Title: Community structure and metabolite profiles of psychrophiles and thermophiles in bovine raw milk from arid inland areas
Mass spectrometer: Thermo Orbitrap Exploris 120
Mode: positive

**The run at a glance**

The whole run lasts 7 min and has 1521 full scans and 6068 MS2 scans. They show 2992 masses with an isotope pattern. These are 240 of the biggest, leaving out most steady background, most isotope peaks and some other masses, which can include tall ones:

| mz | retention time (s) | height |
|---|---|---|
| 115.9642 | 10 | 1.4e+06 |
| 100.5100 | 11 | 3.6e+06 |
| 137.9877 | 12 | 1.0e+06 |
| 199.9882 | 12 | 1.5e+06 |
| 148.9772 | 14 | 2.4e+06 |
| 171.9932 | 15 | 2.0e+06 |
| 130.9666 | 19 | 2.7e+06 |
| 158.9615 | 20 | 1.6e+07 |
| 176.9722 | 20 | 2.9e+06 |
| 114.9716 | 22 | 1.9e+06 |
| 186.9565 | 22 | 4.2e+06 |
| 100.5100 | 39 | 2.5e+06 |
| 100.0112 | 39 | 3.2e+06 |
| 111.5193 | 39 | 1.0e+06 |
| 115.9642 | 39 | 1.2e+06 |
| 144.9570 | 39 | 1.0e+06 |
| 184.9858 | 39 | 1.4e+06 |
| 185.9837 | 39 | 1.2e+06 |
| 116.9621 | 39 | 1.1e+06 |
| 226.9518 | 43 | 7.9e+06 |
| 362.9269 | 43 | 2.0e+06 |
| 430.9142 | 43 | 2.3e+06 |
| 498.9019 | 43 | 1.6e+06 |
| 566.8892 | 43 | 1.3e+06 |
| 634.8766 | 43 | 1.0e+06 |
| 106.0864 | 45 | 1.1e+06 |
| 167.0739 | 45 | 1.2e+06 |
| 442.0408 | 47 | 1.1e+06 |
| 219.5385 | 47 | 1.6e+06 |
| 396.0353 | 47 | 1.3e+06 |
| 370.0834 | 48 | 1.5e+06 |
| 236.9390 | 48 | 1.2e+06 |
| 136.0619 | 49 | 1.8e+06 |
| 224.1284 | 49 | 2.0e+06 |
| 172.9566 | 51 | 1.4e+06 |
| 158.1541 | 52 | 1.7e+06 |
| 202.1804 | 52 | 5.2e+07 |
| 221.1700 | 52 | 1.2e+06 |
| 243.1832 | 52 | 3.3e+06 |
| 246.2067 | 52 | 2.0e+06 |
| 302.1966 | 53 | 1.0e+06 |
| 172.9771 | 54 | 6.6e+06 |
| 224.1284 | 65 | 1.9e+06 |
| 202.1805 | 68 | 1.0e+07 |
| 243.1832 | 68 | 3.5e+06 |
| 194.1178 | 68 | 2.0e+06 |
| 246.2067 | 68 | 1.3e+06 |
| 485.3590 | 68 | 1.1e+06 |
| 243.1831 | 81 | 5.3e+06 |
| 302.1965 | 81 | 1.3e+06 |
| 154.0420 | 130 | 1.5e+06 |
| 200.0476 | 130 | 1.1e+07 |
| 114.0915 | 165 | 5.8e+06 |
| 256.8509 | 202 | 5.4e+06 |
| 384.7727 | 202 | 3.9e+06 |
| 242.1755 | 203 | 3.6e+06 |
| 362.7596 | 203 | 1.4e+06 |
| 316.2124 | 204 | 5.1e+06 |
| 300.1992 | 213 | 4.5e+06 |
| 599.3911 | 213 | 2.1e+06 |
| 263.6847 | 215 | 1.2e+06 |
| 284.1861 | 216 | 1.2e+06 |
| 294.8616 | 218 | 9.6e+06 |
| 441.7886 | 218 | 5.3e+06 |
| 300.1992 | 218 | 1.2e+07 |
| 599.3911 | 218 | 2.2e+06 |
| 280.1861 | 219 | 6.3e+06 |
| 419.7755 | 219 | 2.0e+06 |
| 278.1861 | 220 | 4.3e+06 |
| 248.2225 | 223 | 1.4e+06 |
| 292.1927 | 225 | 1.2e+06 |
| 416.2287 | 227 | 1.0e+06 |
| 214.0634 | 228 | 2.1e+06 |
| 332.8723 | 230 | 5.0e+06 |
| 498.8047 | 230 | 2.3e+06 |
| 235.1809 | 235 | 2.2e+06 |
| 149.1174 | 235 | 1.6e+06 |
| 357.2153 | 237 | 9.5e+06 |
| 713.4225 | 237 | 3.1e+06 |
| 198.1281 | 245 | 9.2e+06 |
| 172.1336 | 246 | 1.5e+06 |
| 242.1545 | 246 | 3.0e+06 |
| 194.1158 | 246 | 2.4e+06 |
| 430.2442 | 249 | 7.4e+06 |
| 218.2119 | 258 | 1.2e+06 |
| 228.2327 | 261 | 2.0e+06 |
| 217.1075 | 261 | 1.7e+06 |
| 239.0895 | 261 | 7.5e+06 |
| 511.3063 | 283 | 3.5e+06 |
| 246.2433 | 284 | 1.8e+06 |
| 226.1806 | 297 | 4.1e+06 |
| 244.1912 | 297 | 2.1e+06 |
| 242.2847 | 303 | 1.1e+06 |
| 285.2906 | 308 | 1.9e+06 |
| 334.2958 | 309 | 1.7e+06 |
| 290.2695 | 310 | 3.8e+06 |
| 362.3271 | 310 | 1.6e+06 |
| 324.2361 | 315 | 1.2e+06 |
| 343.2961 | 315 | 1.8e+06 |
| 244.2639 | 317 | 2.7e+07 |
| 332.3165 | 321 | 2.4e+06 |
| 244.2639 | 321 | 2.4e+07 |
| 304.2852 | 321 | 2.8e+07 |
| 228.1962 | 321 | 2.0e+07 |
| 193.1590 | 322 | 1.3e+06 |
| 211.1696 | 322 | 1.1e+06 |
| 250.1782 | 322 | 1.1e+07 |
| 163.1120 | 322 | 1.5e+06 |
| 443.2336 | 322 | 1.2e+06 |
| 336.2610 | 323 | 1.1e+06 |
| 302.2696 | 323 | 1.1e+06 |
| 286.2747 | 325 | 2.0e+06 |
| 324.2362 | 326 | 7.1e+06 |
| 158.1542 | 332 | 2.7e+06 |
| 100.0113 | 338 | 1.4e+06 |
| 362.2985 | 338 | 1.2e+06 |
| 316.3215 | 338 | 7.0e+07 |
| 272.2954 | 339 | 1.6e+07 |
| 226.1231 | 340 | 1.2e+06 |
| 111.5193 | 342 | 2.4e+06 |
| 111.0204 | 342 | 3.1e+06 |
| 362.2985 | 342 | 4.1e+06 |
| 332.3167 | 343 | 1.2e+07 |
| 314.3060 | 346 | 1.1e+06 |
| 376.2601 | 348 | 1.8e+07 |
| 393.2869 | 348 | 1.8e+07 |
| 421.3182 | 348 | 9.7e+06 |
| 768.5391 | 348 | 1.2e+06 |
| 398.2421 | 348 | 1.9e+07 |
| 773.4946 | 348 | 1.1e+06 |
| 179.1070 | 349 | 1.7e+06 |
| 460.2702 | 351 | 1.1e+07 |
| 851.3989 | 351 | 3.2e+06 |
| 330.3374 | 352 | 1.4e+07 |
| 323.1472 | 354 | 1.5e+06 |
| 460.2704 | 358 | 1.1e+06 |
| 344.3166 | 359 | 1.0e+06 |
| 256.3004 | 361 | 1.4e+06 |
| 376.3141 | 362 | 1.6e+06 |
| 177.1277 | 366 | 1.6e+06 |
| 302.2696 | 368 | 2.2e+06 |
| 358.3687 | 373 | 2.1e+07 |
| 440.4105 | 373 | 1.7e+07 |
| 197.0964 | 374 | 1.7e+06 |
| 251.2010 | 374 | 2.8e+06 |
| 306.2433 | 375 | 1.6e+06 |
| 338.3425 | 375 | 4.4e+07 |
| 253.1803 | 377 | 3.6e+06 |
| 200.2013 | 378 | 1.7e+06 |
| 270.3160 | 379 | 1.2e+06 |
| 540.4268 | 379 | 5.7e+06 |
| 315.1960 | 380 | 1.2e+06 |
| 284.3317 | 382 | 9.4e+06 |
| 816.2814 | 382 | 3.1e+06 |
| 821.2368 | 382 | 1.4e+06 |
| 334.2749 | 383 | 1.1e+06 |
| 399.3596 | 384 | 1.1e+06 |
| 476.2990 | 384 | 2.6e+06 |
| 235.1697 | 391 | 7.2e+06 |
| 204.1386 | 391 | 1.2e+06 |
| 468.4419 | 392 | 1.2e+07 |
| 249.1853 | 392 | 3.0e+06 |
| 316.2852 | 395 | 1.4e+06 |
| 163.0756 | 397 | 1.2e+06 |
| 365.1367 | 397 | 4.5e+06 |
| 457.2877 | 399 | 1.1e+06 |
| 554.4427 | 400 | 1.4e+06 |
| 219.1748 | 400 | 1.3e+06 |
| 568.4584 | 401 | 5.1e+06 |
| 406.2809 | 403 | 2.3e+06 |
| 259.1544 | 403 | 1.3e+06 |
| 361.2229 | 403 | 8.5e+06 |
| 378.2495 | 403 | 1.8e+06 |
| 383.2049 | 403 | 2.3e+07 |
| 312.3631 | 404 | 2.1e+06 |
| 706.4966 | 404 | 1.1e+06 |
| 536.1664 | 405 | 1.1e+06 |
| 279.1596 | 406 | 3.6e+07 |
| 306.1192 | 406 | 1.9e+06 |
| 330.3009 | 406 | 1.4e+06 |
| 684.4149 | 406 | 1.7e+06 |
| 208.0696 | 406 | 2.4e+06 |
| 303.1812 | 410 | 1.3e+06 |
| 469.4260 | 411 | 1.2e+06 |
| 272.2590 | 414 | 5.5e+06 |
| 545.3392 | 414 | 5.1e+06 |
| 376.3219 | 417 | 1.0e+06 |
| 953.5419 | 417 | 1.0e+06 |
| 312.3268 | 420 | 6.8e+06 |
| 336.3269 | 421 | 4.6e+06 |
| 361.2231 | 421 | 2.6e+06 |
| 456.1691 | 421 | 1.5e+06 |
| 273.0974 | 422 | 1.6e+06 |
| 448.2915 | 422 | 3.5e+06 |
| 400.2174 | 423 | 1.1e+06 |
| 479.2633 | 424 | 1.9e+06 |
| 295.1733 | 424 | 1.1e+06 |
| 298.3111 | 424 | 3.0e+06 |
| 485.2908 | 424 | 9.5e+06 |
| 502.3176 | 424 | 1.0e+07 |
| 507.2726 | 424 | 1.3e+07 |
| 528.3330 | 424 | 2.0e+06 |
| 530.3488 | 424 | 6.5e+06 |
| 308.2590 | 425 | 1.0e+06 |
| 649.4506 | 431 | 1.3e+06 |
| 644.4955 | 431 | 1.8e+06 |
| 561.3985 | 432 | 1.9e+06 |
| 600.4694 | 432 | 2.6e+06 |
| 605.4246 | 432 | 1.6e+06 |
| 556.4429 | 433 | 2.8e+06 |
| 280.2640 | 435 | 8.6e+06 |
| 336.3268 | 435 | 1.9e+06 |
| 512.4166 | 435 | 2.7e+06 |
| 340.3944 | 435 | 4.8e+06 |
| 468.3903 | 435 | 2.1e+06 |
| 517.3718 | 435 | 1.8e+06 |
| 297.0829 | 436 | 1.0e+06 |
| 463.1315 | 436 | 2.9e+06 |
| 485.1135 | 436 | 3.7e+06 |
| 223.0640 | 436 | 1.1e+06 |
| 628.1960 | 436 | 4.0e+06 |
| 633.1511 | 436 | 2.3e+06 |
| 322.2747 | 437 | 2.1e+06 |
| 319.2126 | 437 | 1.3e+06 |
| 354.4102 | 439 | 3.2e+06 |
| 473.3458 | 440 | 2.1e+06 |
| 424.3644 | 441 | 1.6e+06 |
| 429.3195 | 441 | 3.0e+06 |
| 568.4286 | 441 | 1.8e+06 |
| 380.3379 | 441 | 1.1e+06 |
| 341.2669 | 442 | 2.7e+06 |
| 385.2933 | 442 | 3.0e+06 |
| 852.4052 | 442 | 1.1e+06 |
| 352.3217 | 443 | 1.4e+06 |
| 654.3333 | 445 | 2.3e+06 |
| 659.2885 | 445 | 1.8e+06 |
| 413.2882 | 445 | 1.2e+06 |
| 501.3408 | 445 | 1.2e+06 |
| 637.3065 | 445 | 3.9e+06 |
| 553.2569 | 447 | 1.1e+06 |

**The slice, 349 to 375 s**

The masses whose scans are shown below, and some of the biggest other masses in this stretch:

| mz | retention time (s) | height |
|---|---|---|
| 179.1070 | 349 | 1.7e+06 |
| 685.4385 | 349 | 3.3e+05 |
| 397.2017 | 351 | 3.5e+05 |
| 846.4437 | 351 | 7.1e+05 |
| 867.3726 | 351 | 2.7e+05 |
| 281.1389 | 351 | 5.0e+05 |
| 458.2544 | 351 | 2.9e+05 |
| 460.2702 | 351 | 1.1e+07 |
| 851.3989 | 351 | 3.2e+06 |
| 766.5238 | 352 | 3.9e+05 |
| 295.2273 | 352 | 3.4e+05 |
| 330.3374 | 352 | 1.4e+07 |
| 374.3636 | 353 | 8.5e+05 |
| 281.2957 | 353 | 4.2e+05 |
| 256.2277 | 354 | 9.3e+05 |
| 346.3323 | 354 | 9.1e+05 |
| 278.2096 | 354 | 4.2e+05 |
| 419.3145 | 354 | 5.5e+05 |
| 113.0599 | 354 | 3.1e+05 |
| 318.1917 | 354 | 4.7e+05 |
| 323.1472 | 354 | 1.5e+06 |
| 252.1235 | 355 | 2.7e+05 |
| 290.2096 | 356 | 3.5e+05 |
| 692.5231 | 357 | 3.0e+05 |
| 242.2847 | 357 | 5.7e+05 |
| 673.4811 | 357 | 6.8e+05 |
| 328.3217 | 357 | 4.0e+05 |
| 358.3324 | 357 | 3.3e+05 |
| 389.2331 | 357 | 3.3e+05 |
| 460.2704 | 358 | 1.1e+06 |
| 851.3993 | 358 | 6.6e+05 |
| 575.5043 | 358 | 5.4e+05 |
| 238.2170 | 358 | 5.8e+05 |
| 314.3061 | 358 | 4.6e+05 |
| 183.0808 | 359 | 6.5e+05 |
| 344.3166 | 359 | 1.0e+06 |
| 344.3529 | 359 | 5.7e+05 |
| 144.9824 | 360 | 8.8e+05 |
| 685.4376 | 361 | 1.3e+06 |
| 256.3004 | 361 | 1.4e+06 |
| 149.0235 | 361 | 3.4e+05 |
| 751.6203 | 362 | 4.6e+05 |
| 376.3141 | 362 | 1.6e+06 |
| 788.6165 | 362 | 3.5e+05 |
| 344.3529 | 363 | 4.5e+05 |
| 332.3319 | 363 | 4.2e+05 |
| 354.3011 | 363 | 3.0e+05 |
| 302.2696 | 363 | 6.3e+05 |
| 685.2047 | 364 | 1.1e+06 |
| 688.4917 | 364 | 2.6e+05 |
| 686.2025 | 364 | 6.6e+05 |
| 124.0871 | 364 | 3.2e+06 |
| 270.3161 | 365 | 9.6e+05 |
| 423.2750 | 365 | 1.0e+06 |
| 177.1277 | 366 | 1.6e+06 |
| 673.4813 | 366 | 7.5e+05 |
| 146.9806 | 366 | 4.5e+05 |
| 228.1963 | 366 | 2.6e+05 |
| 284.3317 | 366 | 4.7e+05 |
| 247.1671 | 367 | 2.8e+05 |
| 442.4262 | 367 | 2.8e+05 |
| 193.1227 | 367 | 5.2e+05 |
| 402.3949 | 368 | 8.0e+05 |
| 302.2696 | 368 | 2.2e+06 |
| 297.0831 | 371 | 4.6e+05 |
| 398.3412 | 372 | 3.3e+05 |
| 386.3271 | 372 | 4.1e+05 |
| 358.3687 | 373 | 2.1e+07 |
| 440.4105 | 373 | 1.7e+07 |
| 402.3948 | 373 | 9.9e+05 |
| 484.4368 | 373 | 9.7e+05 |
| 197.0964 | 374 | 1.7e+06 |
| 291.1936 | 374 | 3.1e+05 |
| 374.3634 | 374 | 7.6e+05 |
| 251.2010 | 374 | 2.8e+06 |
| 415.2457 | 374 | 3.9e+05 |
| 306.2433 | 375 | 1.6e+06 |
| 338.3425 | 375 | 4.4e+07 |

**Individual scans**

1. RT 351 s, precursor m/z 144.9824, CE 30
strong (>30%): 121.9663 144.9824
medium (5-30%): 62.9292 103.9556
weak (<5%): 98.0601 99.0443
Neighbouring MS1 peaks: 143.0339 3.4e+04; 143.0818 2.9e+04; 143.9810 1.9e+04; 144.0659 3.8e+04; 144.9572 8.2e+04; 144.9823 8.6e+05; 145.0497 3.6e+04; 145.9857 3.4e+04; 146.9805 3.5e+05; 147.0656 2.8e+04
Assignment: Reads as inorganic or metal-containing ion. Estimated probability 0.80.

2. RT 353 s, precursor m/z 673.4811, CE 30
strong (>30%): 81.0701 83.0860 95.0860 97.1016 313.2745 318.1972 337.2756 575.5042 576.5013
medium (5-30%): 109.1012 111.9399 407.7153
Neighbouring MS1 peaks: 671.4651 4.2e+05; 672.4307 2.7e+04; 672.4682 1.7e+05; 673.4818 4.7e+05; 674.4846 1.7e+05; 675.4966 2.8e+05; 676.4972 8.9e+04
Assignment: Likely formula C37H69O8P ([M+H]+, ion C37H70O8P+). Estimated probability 0.94. Class: Glycerophospholipids.
Assigned peaks: 575.5042 C37H67O4+ (loss of H3PO4); 337.2756 C21H37O3+; 313.2745 C19H37O3+; 109.1012 C8H13+; 97.1016 C7H13+; 95.0860 C7H11+; 83.0860 C6H11+; 81.0701 C6H9+

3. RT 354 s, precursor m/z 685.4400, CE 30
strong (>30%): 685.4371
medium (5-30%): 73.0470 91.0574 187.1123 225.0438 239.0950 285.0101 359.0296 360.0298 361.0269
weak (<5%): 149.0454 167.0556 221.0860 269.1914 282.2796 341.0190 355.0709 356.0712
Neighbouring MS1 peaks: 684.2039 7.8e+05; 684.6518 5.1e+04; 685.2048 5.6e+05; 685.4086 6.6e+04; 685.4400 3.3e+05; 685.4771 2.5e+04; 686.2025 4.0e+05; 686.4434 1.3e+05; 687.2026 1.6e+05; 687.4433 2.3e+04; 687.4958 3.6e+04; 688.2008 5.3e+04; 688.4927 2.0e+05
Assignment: Reads as siloxane background ion. Estimated probability 0.95. The spectrum may be mixed.

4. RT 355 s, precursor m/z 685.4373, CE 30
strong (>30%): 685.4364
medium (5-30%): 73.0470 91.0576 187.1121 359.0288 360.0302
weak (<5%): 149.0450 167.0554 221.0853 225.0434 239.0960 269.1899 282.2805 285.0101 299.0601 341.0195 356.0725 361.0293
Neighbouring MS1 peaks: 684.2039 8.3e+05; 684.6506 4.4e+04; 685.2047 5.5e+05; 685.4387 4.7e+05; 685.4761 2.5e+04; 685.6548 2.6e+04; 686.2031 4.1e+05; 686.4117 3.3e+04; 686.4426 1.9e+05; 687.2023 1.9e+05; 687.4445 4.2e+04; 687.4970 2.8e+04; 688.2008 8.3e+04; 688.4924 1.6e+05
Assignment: Reads as siloxane background ion. Estimated probability 0.95. The spectrum may be mixed.

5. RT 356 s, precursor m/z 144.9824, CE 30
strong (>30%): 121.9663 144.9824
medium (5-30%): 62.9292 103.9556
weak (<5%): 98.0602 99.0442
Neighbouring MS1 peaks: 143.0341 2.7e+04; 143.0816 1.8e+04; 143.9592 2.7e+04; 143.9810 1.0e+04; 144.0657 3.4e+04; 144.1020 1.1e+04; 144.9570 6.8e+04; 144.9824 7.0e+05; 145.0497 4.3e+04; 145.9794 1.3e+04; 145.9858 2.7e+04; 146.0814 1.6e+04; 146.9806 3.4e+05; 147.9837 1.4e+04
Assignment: Reads as inorganic or metal-containing ion. Estimated probability 0.80.

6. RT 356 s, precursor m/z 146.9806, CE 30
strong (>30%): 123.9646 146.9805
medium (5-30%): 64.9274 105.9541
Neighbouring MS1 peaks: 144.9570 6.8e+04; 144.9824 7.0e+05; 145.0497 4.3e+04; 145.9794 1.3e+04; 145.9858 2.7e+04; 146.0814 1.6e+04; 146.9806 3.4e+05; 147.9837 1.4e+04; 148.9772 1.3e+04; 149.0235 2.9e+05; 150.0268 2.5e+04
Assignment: Reads as magnesium adduct ion (MgC2H4N2O2Cl+). Estimated probability 0.69.

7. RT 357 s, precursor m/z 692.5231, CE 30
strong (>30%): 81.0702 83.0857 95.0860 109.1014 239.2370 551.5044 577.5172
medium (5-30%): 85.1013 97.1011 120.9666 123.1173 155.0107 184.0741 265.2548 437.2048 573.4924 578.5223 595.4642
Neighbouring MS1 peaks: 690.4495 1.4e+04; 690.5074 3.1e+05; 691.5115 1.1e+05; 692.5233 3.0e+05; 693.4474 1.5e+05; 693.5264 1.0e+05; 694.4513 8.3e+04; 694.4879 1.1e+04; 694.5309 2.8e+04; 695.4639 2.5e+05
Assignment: Ion formula C37H75NO8P+; adduct and structure open. Estimated probability 0.99. Class: Glycerophospholipids.
Assigned peaks: 551.5044 C35H67O4+; 239.2370 C16H31O+; 184.0741 C5H15NO4P+; 155.0107 C3H8O5P+; 123.1173 C9H15+; 109.1014 C8H13+; 97.1011 C7H13+; 95.0860 C7H11+; 85.1013 C6H13+; 83.0857 C6H11+; 81.0702 C6H9+

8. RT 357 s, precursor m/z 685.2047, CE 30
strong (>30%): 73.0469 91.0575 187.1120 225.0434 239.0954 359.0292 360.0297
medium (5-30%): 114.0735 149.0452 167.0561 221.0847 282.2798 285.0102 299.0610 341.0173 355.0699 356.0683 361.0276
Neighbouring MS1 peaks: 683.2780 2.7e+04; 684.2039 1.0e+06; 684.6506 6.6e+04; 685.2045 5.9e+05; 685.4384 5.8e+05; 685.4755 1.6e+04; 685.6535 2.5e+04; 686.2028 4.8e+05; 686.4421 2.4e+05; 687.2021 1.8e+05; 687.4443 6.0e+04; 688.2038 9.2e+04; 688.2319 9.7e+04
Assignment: Reads as siloxane background ion. Estimated probability 0.95. The spectrum may be mixed.

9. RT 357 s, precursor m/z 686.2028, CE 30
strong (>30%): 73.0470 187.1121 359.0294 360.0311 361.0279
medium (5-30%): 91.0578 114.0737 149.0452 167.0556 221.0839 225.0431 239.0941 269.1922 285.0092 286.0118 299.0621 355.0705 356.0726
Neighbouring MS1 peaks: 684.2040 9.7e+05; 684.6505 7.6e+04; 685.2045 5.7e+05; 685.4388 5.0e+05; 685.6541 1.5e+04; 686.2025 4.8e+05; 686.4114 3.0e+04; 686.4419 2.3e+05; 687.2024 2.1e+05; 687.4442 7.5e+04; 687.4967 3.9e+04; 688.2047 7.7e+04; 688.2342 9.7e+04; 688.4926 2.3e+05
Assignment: Reads as siloxane background ion. Estimated probability 0.95. The spectrum may be mixed.

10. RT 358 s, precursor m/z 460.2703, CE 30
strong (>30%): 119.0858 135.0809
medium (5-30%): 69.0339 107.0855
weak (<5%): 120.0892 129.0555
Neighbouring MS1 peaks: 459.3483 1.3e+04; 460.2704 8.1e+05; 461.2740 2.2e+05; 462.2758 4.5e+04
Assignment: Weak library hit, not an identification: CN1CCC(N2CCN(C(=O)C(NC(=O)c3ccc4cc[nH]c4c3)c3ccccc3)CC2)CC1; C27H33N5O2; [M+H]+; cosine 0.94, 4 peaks. By mass alone: 135.0809 C9H11O+, 119.0858 C9H11+, 107.0855 C8H11+, 69.0339 C4H5O+.

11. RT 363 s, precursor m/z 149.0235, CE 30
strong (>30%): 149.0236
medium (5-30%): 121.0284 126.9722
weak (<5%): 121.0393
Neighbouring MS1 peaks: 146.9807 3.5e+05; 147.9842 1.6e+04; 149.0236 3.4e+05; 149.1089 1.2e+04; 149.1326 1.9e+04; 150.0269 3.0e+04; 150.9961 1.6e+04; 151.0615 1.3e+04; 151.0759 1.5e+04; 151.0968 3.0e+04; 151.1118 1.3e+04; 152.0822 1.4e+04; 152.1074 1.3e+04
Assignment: Ion formula C8H5O3+; adduct and structure open. Possibly formed in the source. Estimated probability 0.98.
Assigned peaks: 149.0236 C8H5O3+ (precursor); 121.0284 C7H5O2+ (loss of CO)

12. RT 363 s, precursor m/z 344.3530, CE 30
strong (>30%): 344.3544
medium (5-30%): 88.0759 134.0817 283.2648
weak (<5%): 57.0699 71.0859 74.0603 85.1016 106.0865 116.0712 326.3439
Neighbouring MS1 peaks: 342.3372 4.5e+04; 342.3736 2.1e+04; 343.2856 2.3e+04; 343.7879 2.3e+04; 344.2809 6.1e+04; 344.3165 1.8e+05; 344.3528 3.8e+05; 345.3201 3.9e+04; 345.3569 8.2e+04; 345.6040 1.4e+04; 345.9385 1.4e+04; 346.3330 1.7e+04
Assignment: Ion formula C21H46NO2+; adduct and structure open. Estimated probability 1.00.
Assigned peaks: 344.3544 C21H46NO2+ (precursor); 85.1016 C6H13+; 71.0859 C5H11+; 57.0699 C4H9+

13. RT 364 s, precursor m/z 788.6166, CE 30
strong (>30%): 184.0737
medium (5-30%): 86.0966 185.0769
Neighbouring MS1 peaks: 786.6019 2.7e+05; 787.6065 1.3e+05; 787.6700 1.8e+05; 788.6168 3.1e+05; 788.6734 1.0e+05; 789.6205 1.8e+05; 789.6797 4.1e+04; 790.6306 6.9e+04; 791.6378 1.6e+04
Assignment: [M+H]+ of PC 36:1, C44H86NO8P. Estimated probability 0.95.
Assigned peaks: 184.0737 C5H15NO4P+; 86.0966 C5H12N+

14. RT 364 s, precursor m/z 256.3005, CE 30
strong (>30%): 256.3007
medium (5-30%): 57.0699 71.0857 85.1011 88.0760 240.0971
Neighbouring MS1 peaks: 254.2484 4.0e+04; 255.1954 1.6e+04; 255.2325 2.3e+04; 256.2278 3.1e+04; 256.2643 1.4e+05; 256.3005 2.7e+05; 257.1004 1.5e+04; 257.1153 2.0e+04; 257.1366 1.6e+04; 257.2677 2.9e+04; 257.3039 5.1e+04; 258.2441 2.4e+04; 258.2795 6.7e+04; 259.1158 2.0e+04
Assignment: Ion formula C17H38N+; adduct and structure open. Estimated probability 1.00. Class: Organonitrogen compounds.
Assigned peaks: 256.3007 C17H38N+ (precursor); 85.1011 C6H13+; 71.0857 C5H11+; 57.0699 C4H9+

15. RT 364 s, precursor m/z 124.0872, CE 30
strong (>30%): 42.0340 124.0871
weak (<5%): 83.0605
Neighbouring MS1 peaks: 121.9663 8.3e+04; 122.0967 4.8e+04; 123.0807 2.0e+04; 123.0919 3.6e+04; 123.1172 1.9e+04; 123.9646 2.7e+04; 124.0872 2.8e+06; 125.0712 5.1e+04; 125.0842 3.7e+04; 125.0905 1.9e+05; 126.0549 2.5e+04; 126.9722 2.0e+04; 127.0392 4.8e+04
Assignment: Likely formula C6H9N3 ([M+H]+, ion C6H10N3+). Estimated probability 0.92.
Possible structures for C6H9N3 [M+H]+ (probability): 2,4,6-trimethyl-1,3,5-triazine, Cc1nc(C)nc(C)n1: 0.43; 3,3'-Iminobispropanenitrile, N#CCCNCCC#N: 0.10; 2,5-dimethylpyrimidin-4-amine, Cc1ncc(C)c(N)n1: 0.03; not listed: 0.44
Assigned peaks: 124.0871 C6H10N3+ (precursor); 83.0605 C4H7N2+ (loss of C2H3N); 42.0340 C2H4N+ (loss of C4H6N2)

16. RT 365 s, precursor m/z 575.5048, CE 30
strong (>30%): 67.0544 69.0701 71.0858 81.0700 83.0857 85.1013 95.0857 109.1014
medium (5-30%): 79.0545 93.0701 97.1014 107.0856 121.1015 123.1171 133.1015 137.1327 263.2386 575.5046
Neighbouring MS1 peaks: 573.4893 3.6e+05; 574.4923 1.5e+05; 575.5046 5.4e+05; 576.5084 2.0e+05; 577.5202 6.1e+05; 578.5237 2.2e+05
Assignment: Ion formula C37H67O4+; adduct and structure open. Estimated probability 1.00. Class: Glycerolipids.
Assigned peaks: 575.5046 C37H67O4+ (precursor); 137.1327 C10H17+; 133.1015 C10H13+; 123.1171 C9H15+; 121.1015 C9H13+; 109.1014 C8H13+; 107.0856 C8H11+; 97.1014 C7H13+; 95.0857 C7H11+; 93.0701 C7H9+; 85.1013 C6H13+; 83.0857 C6H11+; 81.0700 C6H9+; 79.0545 C6H7+; 71.0858 C5H11+; 69.0701 C5H9+; 67.0544 C5H7+

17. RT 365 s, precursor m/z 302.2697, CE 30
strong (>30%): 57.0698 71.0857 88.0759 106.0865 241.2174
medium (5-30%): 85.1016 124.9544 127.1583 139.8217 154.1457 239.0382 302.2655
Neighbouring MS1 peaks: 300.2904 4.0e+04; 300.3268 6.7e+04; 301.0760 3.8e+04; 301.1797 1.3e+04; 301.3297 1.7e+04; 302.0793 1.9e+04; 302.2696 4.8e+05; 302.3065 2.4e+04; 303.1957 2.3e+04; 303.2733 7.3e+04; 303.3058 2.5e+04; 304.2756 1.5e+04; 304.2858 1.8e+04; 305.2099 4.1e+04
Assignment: Likely formula C17H35NO3 ([M+H]+, ion C17H36NO3+). Estimated probability 0.95. Class: Fatty Acyls.
Possible structures for C17H35NO3 [M+H]+ (probability): N,N-bis(2-hydroxyethyl)tridecanamide, CCCCCCCCCCCCC(=O)N(CCO)CCO: 0.16; not listed: 0.84
Assigned peaks: 241.2174 C15H29O2+ (loss of C2H7NO); 106.0865 C4H12NO2+; 88.0759 C4H10NO+; 85.1016 C6H13+; 71.0857 C5H11+; 57.0698 C4H9+

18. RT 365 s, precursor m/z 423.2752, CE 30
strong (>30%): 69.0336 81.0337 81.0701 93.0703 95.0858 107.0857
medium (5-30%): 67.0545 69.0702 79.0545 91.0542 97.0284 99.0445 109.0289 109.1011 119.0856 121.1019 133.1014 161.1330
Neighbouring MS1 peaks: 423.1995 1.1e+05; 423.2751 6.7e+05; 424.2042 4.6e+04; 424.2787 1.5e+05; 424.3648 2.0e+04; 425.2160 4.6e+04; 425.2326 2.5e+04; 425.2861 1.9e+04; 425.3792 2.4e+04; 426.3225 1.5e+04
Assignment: Ion formula C24H39O6+; adduct and structure open. Estimated probability 0.98.
Assigned peaks: 161.1330 C12H17+; 133.1014 C10H13+; 121.1019 C9H13+; 119.0856 C9H11+; 109.1011 C8H13+; 109.0289 C6H5O2+; 107.0857 C8H11+; 99.0445 C5H7O2+; 97.0284 C5H5O2+; 95.0858 C7H11+; 93.0703 C7H9+; 91.0542 C7H7+; 81.0701 C6H9+; 81.0337 C5H5O+; 79.0545 C6H7+; 69.0702 C5H9+; 69.0336 C4H5O+; 67.0545 C5H7+

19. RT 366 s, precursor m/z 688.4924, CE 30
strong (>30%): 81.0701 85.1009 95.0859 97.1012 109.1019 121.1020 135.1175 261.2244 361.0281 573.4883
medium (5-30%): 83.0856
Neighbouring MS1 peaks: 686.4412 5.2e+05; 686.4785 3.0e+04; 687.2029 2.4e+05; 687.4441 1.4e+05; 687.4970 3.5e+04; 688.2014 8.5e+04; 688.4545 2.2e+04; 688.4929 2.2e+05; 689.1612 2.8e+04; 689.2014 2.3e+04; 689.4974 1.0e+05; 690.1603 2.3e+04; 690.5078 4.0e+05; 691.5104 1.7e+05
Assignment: Ion formula C37H71NO8P+; adduct and structure open. Estimated probability 0.98. Class: Glycerophospholipids.
Assigned peaks: 135.1175 C10H15+; 121.1020 C9H13+; 109.1019 C8H13+; 97.1012 C7H13+; 95.0859 C7H11+; 85.1009 C6H13+; 83.0856 C6H11+; 81.0701 C6H9+

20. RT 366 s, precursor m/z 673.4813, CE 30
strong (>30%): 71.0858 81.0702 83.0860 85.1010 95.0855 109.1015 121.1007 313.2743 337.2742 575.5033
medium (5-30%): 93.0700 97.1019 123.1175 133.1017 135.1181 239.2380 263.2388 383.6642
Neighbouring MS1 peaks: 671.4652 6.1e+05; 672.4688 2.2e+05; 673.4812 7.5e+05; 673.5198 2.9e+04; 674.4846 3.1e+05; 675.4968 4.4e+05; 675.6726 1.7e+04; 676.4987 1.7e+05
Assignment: Likely formula C37H69O8P ([M+H]+, ion C37H70O8P+). Estimated probability 0.97. Class: Glycerophospholipids.
Assigned peaks: 575.5033 C37H67O4+ (loss of H3PO4); 337.2742 C21H37O3+; 313.2743 C19H37O3+; 239.2380 C16H31O+; 135.1181 C10H15+; 133.1017 C10H13+; 123.1175 C9H15+; 121.1007 C9H13+; 109.1015 C8H13+; 97.1019 C7H13+; 95.0855 C7H11+; 93.0700 C7H9+; 85.1010 C6H13+; 83.0860 C6H11+; 81.0702 C6H9+; 71.0858 C5H11+

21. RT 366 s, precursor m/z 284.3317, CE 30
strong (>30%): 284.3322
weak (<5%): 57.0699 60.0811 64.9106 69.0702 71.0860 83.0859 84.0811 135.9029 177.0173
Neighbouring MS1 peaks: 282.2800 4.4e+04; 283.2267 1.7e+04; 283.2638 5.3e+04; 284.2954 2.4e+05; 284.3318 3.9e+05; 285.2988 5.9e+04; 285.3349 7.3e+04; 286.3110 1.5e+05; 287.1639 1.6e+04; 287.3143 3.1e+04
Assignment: Ion formula C19H42N+; adduct and structure open. Estimated probability 0.99. Class: Organonitrogen compounds.
Assigned peaks: 284.3322 C19H42N+ (precursor); 83.0859 C6H11+; 71.0860 C5H11+; 69.0702 C5H9+; 60.0811 C3H10N+; 57.0699 C4H9+

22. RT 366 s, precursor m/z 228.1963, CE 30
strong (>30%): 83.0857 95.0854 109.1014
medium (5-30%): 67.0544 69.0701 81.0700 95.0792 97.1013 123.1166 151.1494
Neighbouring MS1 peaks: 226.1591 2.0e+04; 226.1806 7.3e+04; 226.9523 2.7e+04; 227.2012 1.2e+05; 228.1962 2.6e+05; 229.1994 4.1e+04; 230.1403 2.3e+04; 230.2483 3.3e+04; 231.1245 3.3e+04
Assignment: Ion formula C13H26NO2+; adduct and structure open. Estimated probability 1.00.
Assigned peaks: 151.1494 C11H19+ (loss of C2H7NO2); 123.1166 C9H15+; 109.1014 C8H13+; 97.1013 C7H13+; 95.0854 C7H11+; 83.0857 C6H11+; 81.0700 C6H9+; 69.0701 C5H9+; 67.0544 C5H7+

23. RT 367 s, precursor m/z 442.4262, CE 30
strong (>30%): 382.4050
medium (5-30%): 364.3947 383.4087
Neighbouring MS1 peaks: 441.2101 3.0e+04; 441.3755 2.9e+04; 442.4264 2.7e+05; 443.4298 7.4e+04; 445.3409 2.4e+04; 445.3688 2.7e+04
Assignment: Candidate ion formulas, none certain: C27H56NO3+ 0.61. If right, neutral C27H55NO3, [M+H]+. Under C27H56NO3+: peaks explained: 382.4050 C25H52NO+, 364.3947 C25H50N+. Precursor loses C2H4O2 to 382.4050.

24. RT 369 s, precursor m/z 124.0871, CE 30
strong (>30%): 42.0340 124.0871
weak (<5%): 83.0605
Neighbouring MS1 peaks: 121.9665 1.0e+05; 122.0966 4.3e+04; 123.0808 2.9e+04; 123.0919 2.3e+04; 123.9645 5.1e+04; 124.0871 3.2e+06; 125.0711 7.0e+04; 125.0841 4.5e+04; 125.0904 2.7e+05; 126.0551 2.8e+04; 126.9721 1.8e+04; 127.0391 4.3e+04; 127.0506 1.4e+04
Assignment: Likely formula C6H9N3 ([M+H]+, ion C6H10N3+). Estimated probability 0.92.
Possible structures for C6H9N3 [M+H]+ (probability): 2,4,6-trimethyl-1,3,5-triazine, Cc1nc(C)nc(C)n1: 0.43; 3,3'-Iminobispropanenitrile, N#CCCNCCC#N: 0.10; 2,5-dimethylpyrimidin-4-amine, Cc1ncc(C)c(N)n1: 0.03; not listed: 0.44
Assigned peaks: 124.0871 C6H10N3+ (precursor); 83.0605 C4H7N2+ (loss of C2H3N); 42.0340 C2H4N+ (loss of C4H6N2)

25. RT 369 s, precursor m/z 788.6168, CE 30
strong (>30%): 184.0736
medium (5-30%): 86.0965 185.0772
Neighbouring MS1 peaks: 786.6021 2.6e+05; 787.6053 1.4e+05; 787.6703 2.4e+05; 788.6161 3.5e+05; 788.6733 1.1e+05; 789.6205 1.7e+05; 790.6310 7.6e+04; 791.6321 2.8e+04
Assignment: [M+H]+ of PC 36:1, C44H86NO8P. Estimated probability 0.95.
Assigned peaks: 184.0736 C5H15NO4P+; 86.0965 C5H12N+

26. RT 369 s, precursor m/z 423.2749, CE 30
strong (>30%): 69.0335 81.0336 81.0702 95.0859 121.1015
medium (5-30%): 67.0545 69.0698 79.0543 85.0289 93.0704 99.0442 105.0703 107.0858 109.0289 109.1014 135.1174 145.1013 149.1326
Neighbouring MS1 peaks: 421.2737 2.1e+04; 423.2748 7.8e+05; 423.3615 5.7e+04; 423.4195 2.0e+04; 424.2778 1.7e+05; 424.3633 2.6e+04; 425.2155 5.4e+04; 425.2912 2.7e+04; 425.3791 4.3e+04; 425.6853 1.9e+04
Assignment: Ion formula C24H39O6+; adduct and structure open. Estimated probability 0.98.
Assigned peaks: 149.1326 C11H17+; 145.1013 C11H13+; 135.1174 C10H15+; 121.1015 C9H13+; 109.1014 C8H13+; 109.0289 C6H5O2+; 107.0858 C8H11+; 105.0703 C8H9+; 99.0442 C5H7O2+; 95.0859 C7H11+; 93.0704 C7H9+; 85.0289 C4H5O2+; 81.0702 C6H9+; 81.0336 C5H5O+; 79.0543 C6H7+; 69.0698 C5H9+; 69.0335 C4H5O+; 67.0545 C5H7+

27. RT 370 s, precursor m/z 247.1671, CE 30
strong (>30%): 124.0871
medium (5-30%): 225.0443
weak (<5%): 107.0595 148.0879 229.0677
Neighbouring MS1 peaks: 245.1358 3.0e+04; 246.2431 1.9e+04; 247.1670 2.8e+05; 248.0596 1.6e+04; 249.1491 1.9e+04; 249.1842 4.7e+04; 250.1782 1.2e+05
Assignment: Ion formula probably C12H19N6+. Estimated probability 0.74.
Assigned peaks: 148.0879 C8H10N3+ (loss of C4H9N3); 124.0871 C6H10N3+

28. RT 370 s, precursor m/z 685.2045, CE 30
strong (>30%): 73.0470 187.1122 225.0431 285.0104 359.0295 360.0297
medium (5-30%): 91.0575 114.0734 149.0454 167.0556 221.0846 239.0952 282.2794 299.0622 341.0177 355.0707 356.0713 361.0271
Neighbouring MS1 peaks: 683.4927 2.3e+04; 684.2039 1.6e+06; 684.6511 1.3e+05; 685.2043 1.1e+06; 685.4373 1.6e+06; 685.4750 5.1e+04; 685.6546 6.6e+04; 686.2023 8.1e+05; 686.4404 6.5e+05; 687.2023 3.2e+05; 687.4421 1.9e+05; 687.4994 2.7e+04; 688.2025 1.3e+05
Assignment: Reads as siloxane background ion. Estimated probability 0.95. The spectrum may be mixed.

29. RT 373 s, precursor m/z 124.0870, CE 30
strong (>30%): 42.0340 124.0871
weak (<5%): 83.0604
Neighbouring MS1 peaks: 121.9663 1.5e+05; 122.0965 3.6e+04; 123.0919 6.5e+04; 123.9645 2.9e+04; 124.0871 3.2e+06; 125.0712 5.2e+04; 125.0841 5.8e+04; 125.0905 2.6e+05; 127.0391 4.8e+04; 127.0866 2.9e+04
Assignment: Likely formula C6H9N3 ([M+H]+, ion C6H10N3+). Estimated probability 0.92.
Possible structures for C6H9N3 [M+H]+ (probability): 2,4,6-trimethyl-1,3,5-triazine, Cc1nc(C)nc(C)n1: 0.43; 3,3'-Iminobispropanenitrile, N#CCCNCCC#N: 0.10; 2,5-dimethylpyrimidin-4-amine, Cc1ncc(C)c(N)n1: 0.03; not listed: 0.44
Assigned peaks: 124.0871 C6H10N3+ (precursor); 83.0604 C4H7N2+ (loss of C2H3N); 42.0340 C2H4N+ (loss of C4H6N2)

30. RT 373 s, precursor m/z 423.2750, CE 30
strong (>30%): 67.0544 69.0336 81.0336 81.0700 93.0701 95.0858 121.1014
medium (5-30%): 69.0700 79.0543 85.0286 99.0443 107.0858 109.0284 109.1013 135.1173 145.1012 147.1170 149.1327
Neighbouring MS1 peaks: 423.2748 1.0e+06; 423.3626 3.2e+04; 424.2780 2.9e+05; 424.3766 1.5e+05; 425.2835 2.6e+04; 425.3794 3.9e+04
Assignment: Ion formula C24H39O6+; adduct and structure open. Estimated probability 0.98.
Assigned peaks: 149.1327 C11H17+; 147.1170 C11H15+; 145.1012 C11H13+; 135.1173 C10H15+; 121.1014 C9H13+; 109.1013 C8H13+; 109.0284 C6H5O2+; 107.0858 C8H11+; 99.0443 C5H7O2+; 95.0858 C7H11+; 93.0701 C7H9+; 85.0286 C4H5O2+; 81.0700 C6H9+; 81.0336 C5H5O+; 79.0543 C6H7+; 69.0700 C5H9+; 69.0336 C4H5O+; 67.0544 C5H7+

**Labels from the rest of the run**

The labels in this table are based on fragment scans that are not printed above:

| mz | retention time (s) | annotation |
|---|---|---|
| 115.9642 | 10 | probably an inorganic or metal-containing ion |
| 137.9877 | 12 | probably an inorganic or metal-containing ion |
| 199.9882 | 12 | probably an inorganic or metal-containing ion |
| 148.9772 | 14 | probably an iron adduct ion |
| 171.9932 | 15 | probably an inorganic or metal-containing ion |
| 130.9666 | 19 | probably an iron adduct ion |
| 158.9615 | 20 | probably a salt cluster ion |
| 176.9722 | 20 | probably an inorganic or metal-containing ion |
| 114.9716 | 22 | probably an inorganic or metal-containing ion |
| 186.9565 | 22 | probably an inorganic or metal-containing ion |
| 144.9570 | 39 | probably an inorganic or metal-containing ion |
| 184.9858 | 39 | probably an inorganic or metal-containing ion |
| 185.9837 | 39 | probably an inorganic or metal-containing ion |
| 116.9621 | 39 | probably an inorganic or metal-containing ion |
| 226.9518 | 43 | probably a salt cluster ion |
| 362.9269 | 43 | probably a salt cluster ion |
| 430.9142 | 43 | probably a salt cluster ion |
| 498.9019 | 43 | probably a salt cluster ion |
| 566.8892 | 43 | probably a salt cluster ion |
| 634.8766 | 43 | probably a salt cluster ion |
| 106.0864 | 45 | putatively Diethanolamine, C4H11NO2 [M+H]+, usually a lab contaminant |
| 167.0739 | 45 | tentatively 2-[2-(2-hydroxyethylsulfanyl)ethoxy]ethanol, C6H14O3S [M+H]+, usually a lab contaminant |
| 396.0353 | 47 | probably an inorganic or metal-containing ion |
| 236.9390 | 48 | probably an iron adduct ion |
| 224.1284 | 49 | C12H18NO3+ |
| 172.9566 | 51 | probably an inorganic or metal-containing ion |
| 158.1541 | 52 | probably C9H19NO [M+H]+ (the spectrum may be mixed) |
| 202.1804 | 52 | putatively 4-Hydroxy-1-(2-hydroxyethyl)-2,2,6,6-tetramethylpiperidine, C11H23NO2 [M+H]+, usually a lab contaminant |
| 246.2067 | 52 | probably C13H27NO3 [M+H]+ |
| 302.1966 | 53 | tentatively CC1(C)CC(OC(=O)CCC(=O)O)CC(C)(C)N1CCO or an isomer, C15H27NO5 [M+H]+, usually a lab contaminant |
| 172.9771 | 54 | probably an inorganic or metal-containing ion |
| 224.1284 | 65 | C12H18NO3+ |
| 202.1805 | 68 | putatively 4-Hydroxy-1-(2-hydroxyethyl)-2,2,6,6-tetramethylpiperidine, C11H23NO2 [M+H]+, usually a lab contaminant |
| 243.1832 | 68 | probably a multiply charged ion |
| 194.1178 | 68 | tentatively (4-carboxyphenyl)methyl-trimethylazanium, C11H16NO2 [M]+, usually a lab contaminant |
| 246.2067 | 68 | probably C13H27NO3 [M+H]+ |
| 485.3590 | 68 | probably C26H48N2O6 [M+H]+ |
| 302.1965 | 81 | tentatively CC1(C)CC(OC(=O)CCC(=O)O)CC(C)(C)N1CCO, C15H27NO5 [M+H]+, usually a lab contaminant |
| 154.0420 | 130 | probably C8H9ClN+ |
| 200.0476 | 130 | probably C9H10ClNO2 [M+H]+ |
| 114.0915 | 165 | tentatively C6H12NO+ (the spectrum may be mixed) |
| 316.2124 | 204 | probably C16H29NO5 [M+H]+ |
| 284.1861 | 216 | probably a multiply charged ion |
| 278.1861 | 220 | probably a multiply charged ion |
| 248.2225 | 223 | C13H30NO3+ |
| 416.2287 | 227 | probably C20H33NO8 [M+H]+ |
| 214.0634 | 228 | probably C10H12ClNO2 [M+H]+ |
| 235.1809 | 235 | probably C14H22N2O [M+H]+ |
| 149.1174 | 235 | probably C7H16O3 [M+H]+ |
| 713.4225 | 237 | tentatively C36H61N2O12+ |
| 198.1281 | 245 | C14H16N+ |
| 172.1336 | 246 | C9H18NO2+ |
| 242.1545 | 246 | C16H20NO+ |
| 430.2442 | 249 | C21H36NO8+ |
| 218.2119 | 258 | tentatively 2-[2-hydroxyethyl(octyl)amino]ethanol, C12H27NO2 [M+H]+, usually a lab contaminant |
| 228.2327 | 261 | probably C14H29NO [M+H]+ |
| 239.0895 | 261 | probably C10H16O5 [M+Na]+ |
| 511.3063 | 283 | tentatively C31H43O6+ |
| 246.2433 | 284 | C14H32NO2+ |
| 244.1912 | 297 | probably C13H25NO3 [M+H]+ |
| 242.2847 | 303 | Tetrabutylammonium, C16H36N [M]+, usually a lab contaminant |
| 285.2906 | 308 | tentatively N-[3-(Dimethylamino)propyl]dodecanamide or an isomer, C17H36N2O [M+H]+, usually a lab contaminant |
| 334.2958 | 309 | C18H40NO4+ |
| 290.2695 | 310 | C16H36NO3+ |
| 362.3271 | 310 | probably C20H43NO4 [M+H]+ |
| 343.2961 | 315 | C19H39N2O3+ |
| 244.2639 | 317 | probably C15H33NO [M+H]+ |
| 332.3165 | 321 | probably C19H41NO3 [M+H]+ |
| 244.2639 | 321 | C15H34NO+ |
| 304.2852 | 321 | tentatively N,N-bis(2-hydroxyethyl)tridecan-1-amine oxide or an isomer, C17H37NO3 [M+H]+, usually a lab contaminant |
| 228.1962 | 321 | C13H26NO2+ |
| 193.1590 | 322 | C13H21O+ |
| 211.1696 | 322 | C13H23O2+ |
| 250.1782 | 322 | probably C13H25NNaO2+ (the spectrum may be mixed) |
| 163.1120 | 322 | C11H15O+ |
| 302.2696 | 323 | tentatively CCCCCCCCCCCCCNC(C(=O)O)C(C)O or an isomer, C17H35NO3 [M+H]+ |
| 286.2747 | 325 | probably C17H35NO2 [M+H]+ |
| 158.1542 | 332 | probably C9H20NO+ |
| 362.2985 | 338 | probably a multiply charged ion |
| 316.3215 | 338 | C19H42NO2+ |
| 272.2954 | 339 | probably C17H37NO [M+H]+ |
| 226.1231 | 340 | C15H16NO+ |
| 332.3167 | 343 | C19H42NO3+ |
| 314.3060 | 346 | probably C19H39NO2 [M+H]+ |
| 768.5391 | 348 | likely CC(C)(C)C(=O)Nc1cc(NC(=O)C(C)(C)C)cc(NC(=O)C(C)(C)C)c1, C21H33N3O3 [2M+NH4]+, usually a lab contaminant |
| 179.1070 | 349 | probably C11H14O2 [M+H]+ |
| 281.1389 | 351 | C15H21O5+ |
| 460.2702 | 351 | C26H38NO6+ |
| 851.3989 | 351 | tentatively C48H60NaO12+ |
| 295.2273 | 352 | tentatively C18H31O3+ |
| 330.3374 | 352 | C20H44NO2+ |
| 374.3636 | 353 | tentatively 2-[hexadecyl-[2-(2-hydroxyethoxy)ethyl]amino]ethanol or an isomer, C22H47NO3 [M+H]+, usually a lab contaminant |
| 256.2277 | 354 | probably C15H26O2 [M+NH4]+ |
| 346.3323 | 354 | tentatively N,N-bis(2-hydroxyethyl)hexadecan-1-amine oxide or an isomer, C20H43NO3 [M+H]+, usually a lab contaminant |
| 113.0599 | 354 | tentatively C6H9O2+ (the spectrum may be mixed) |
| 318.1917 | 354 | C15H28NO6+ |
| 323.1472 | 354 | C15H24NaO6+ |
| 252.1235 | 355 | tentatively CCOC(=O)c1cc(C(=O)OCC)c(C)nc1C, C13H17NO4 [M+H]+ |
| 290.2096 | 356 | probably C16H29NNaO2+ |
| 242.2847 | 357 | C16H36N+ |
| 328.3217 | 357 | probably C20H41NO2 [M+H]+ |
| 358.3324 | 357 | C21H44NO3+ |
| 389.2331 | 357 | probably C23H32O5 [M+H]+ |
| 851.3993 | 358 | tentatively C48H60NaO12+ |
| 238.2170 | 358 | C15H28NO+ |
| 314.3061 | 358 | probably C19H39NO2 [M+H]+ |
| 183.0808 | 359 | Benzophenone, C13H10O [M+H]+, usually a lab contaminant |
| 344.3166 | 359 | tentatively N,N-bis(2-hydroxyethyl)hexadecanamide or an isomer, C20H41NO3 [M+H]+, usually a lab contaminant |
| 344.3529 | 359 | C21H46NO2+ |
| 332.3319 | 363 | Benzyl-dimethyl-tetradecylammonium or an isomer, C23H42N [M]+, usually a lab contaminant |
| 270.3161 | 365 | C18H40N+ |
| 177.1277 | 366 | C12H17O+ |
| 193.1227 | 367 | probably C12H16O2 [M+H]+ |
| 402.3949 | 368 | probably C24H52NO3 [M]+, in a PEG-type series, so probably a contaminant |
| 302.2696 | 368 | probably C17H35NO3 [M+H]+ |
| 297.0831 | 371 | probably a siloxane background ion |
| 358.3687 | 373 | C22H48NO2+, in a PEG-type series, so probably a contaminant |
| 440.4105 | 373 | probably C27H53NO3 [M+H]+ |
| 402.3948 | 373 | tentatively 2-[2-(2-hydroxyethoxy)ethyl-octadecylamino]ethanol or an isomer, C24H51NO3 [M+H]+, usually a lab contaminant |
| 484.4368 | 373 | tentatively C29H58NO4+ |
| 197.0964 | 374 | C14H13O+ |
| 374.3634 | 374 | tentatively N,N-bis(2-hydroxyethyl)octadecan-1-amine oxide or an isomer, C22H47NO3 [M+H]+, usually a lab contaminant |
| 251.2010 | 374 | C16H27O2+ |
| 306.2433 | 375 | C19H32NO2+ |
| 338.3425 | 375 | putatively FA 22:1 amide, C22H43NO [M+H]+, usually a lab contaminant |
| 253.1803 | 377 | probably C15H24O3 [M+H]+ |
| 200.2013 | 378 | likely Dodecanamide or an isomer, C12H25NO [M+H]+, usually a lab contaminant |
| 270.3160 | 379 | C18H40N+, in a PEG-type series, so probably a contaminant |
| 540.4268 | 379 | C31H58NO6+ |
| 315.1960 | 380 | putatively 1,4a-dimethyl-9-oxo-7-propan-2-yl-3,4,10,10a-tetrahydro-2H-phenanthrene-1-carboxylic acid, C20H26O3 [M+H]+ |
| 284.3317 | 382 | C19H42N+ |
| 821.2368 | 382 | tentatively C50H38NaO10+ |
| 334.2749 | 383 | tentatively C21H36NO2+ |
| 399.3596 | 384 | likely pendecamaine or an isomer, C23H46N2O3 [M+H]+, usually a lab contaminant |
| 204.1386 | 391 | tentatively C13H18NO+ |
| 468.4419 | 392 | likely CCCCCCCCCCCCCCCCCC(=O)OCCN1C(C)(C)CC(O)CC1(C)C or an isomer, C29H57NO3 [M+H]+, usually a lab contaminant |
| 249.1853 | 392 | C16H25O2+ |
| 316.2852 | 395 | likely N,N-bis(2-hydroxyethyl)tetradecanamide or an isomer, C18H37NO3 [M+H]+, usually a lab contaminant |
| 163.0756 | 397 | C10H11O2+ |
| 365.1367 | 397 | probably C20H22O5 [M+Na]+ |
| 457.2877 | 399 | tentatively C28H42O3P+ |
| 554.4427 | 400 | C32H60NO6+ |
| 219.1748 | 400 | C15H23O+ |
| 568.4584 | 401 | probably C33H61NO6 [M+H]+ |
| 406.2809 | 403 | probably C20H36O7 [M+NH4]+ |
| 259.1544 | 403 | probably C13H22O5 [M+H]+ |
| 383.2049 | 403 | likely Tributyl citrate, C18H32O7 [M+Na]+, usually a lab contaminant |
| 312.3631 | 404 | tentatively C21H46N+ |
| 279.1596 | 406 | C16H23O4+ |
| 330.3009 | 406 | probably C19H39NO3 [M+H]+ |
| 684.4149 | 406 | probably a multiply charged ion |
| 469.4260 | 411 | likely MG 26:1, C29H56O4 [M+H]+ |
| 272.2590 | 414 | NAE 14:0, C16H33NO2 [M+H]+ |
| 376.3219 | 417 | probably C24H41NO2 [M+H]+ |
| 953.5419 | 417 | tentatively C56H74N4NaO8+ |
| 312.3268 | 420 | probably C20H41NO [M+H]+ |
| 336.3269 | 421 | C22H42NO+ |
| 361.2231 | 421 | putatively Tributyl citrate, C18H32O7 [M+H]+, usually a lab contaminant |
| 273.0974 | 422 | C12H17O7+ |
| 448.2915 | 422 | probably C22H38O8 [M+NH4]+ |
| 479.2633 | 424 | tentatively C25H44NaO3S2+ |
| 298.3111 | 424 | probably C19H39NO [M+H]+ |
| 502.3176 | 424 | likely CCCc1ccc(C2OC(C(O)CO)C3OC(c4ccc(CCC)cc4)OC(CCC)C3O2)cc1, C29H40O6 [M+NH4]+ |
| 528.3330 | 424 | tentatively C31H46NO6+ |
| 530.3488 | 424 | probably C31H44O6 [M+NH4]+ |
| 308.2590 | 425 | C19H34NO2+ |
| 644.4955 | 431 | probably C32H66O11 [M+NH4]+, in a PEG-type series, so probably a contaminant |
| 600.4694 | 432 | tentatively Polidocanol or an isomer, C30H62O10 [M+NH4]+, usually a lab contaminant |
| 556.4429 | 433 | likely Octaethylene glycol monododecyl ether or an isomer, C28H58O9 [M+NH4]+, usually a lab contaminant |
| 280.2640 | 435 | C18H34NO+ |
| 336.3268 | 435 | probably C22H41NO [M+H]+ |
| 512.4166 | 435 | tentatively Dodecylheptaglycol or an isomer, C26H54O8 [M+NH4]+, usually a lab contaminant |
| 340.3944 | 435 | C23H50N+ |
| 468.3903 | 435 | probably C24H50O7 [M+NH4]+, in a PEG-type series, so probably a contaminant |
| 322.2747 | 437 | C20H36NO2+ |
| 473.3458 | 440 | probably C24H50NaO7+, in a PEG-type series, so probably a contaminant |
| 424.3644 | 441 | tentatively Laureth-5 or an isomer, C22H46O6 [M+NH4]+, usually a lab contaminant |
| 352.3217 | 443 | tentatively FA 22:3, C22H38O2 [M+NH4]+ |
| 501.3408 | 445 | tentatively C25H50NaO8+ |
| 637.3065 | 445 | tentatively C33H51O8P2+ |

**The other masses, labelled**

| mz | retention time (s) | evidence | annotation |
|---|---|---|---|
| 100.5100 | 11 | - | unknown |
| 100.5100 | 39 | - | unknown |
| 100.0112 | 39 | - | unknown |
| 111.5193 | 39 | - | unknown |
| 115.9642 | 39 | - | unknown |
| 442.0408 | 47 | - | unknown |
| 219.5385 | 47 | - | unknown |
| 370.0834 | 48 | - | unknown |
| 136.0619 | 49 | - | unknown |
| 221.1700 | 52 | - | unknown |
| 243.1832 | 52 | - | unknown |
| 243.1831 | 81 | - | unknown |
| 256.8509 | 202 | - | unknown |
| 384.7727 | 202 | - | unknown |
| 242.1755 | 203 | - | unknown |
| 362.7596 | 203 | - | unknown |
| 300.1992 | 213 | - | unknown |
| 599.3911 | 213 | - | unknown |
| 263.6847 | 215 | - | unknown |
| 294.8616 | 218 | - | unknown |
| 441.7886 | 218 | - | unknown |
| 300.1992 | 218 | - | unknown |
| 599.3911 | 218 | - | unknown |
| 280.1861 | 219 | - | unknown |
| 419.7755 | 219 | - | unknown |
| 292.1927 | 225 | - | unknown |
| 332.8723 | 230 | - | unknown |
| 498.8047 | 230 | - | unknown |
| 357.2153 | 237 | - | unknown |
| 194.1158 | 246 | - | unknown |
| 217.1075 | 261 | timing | probably [M+H]+ of the molecule that gives 239.0895 (C10H16O5) |
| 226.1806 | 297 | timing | probably [M+H-H2O]+ of the molecule that gives 244.1912 (C13H25NO3) |
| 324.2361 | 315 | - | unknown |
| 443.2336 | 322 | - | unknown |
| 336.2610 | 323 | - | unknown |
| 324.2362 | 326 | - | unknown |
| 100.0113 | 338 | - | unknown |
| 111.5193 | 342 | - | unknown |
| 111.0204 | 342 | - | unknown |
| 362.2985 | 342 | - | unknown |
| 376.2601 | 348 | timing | probably [M+H]+ of the molecule that gives 768.5391 (C21H33N3O3), usually a lab contaminant |
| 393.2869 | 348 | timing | probably [M+NH4]+ of the molecule that gives 768.5391 (C21H33N3O3), usually a lab contaminant |
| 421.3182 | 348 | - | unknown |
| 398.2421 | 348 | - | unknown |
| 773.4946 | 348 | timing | probably [2M+Na]+ of the molecule that gives 768.5391 (C21H33N3O3), usually a lab contaminant |
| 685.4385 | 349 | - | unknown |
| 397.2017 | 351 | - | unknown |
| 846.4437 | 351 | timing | probably [M+NH4]+ of the molecule that gives 851.3989 (tentatively C48H60O12) |
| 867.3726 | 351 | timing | probably [M+K]+ of the molecule that gives 851.3989 (tentatively C48H60O12) |
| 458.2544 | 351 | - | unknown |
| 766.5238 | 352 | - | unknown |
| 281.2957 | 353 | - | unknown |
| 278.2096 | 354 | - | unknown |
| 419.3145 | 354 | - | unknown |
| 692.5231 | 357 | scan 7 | C37H75NO8P+ |
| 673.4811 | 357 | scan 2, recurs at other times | probably C37H69O8P [M+H]+ (perhaps background, or a peak's tail) |
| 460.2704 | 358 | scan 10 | unknown |
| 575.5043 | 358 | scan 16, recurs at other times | C37H67O4+ (perhaps background, or a peak's tail) |
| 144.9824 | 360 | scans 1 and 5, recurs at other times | probably an inorganic or metal-containing ion (perhaps background, or a peak's tail) |
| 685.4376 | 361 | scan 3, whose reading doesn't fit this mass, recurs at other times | unknown (perhaps background, or a peak's tail) |
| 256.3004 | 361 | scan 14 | C17H38N+ |
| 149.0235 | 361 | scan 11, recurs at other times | C8H5O3+ (perhaps background, or a peak's tail) |
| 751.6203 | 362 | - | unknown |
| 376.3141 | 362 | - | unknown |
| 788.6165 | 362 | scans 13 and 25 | PC 36:1, C44H86NO8P [M+H]+ |
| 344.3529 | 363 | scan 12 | C21H46NO2+ |
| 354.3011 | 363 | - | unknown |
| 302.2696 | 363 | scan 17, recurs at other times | probably C17H35NO3 [M+H]+ (perhaps background, or a peak's tail) |
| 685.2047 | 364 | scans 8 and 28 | probably a siloxane background ion |
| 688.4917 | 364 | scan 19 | C37H71NO8P+ |
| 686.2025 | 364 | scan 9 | probably a siloxane background ion |
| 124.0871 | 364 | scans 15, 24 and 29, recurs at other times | probably C6H9N3 [M+H]+ (perhaps background, or a peak's tail) |
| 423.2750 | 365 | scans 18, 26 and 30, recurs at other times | C24H39O6+ (perhaps background, or a peak's tail) |
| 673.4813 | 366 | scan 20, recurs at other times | probably C37H69O8P [M+H]+ (perhaps background, or a peak's tail) |
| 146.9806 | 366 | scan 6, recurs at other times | probably a magnesium adduct ion (perhaps background, or a peak's tail) |
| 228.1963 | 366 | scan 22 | C13H26NO2+ |
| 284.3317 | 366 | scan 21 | C19H42N+ |
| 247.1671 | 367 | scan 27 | tentatively C12H19N6+ |
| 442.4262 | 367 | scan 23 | unknown |
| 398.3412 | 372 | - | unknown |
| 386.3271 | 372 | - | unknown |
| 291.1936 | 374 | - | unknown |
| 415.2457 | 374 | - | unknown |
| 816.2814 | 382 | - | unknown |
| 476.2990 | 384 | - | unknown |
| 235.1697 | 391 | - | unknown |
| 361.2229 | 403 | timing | probably [M+H]+ of the molecule that gives 383.2049 (likely Tributyl citrate), usually a lab contaminant |
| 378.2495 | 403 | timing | probably [M+NH4]+ of the molecule that gives 383.2049 (likely Tributyl citrate), usually a lab contaminant |
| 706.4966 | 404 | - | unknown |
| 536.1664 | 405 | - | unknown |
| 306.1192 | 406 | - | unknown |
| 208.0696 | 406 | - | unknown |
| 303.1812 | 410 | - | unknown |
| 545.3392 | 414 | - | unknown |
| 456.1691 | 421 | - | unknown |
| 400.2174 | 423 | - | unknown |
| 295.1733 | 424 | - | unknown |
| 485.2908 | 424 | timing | probably [M+H]+ of the molecule that gives 502.3176 (C29H40O6) |
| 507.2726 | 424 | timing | probably [M+Na]+ of the molecule that gives 502.3176 (C29H40O6) |
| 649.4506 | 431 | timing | probably [M+Na]+ of the molecule that gives 644.4955 (C32H66O11), in a PEG-type series, so probably a contaminant |
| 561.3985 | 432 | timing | probably [M+Na]+ of the molecule that gives 556.4429 (likely Octaethylene glycol monododecyl ether or an isomer), usually a lab contaminant |
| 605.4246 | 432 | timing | probably [M+Na]+ of the molecule that gives 600.4694 (tentatively Polidocanol or an isomer), usually a lab contaminant |
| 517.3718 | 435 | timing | probably [M+Na]+ of the molecule that gives 512.4166 (tentatively Dodecylheptaglycol or an isomer), usually a lab contaminant |
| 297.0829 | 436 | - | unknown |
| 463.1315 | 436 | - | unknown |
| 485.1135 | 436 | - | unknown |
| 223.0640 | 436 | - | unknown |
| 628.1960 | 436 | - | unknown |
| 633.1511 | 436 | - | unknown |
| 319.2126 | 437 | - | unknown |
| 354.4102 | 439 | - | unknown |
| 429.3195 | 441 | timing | probably [M+Na]+ of the molecule that gives 424.3644 (tentatively Laureth-5 or an isomer), usually a lab contaminant |
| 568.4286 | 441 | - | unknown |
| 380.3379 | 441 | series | likely an ethoxylated polymer, in a series 44.026 Da apart in neutral mass |
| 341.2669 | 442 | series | likely an ethoxylated polymer, in a series 44.026 Da apart in neutral mass |
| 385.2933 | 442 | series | likely an ethoxylated polymer, in a series 44.026 Da apart in neutral mass |
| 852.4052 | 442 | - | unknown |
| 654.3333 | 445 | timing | probably [M+NH4]+ of the molecule that gives 637.3065 (tentatively C33H50O8P2) |
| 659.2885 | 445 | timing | probably [M+Na]+ of the molecule that gives 637.3065 (tentatively C33H50O8P2) |
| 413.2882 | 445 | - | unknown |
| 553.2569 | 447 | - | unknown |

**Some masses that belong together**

- At 261 s, 2 masses probably come from one molecule, C10H16O5: 239.0895 [M+Na]+ and 217.1075 [M+H]+.
- At 297 s, 2 masses probably come from one molecule, C13H25NO3: 244.1912 [M+H]+ and 226.1806 [M+H-H2O]+.
- At 348 s, 4 masses probably come from one molecule, likely CC(C)(C)C(=O)Nc1cc(NC(=O)C(C)(C)C)cc(NC(=O)C(C)(C)C)c1 (C21H33N3O3), usually a lab contaminant: 768.5391 [2M+NH4]+, 376.2601 [M+H]+, 393.2869 [M+NH4]+ and 773.4946 [2M+Na]+.
- At 351 s, 3 masses probably come from one molecule, C48H60O12: 851.3989 [M+Na]+, 846.4437 [M+NH4]+ and 867.3726 [M+K]+.
- At 403 s, 3 masses probably come from one molecule, likely Tributyl citrate (C18H32O7), usually a lab contaminant: 383.2049 [M+Na]+, 361.2229 [M+H]+ and 378.2495 [M+NH4]+.
- At 424 s, 3 masses probably come from one molecule, likely CCCc1ccc(C2OC(C(O)CO)C3OC(c4ccc(CCC)cc4)OC(CCC)C3O2)cc1 (C29H40O6): 502.3176 [M+NH4]+, 485.2908 [M+H]+ and 507.2726 [M+Na]+.
- At 431 s, 2 masses probably come from one molecule, C32H66O11, in a PEG-type series, so probably a contaminant: 644.4955 [M+NH4]+ and 649.4506 [M+Na]+.
- At 432 s, 2 masses probably come from one molecule, tentatively Polidocanol or an isomer (C30H62O10), usually a lab contaminant: 600.4694 [M+NH4]+ and 605.4246 [M+Na]+.
- At 433 s, 2 masses probably come from one molecule, likely Octaethylene glycol monododecyl ether or an isomer (C28H58O9), usually a lab contaminant: 556.4429 [M+NH4]+ and 561.3985 [M+Na]+.
- At 435 s, 2 masses probably come from one molecule, tentatively Dodecylheptaglycol or an isomer (C26H54O8), usually a lab contaminant: 512.4166 [M+NH4]+ and 517.3718 [M+Na]+.
- At 441 s, 2 masses probably come from one molecule, tentatively Laureth-5 or an isomer (C22H46O6), usually a lab contaminant: 424.3644 [M+NH4]+ and 429.3195 [M+Na]+.
- At 445 s, 3 masses probably come from one molecule, C33H50O8P2: 637.3065 [M+H]+, 659.2885 [M+Na]+ and 654.3333 [M+NH4]+.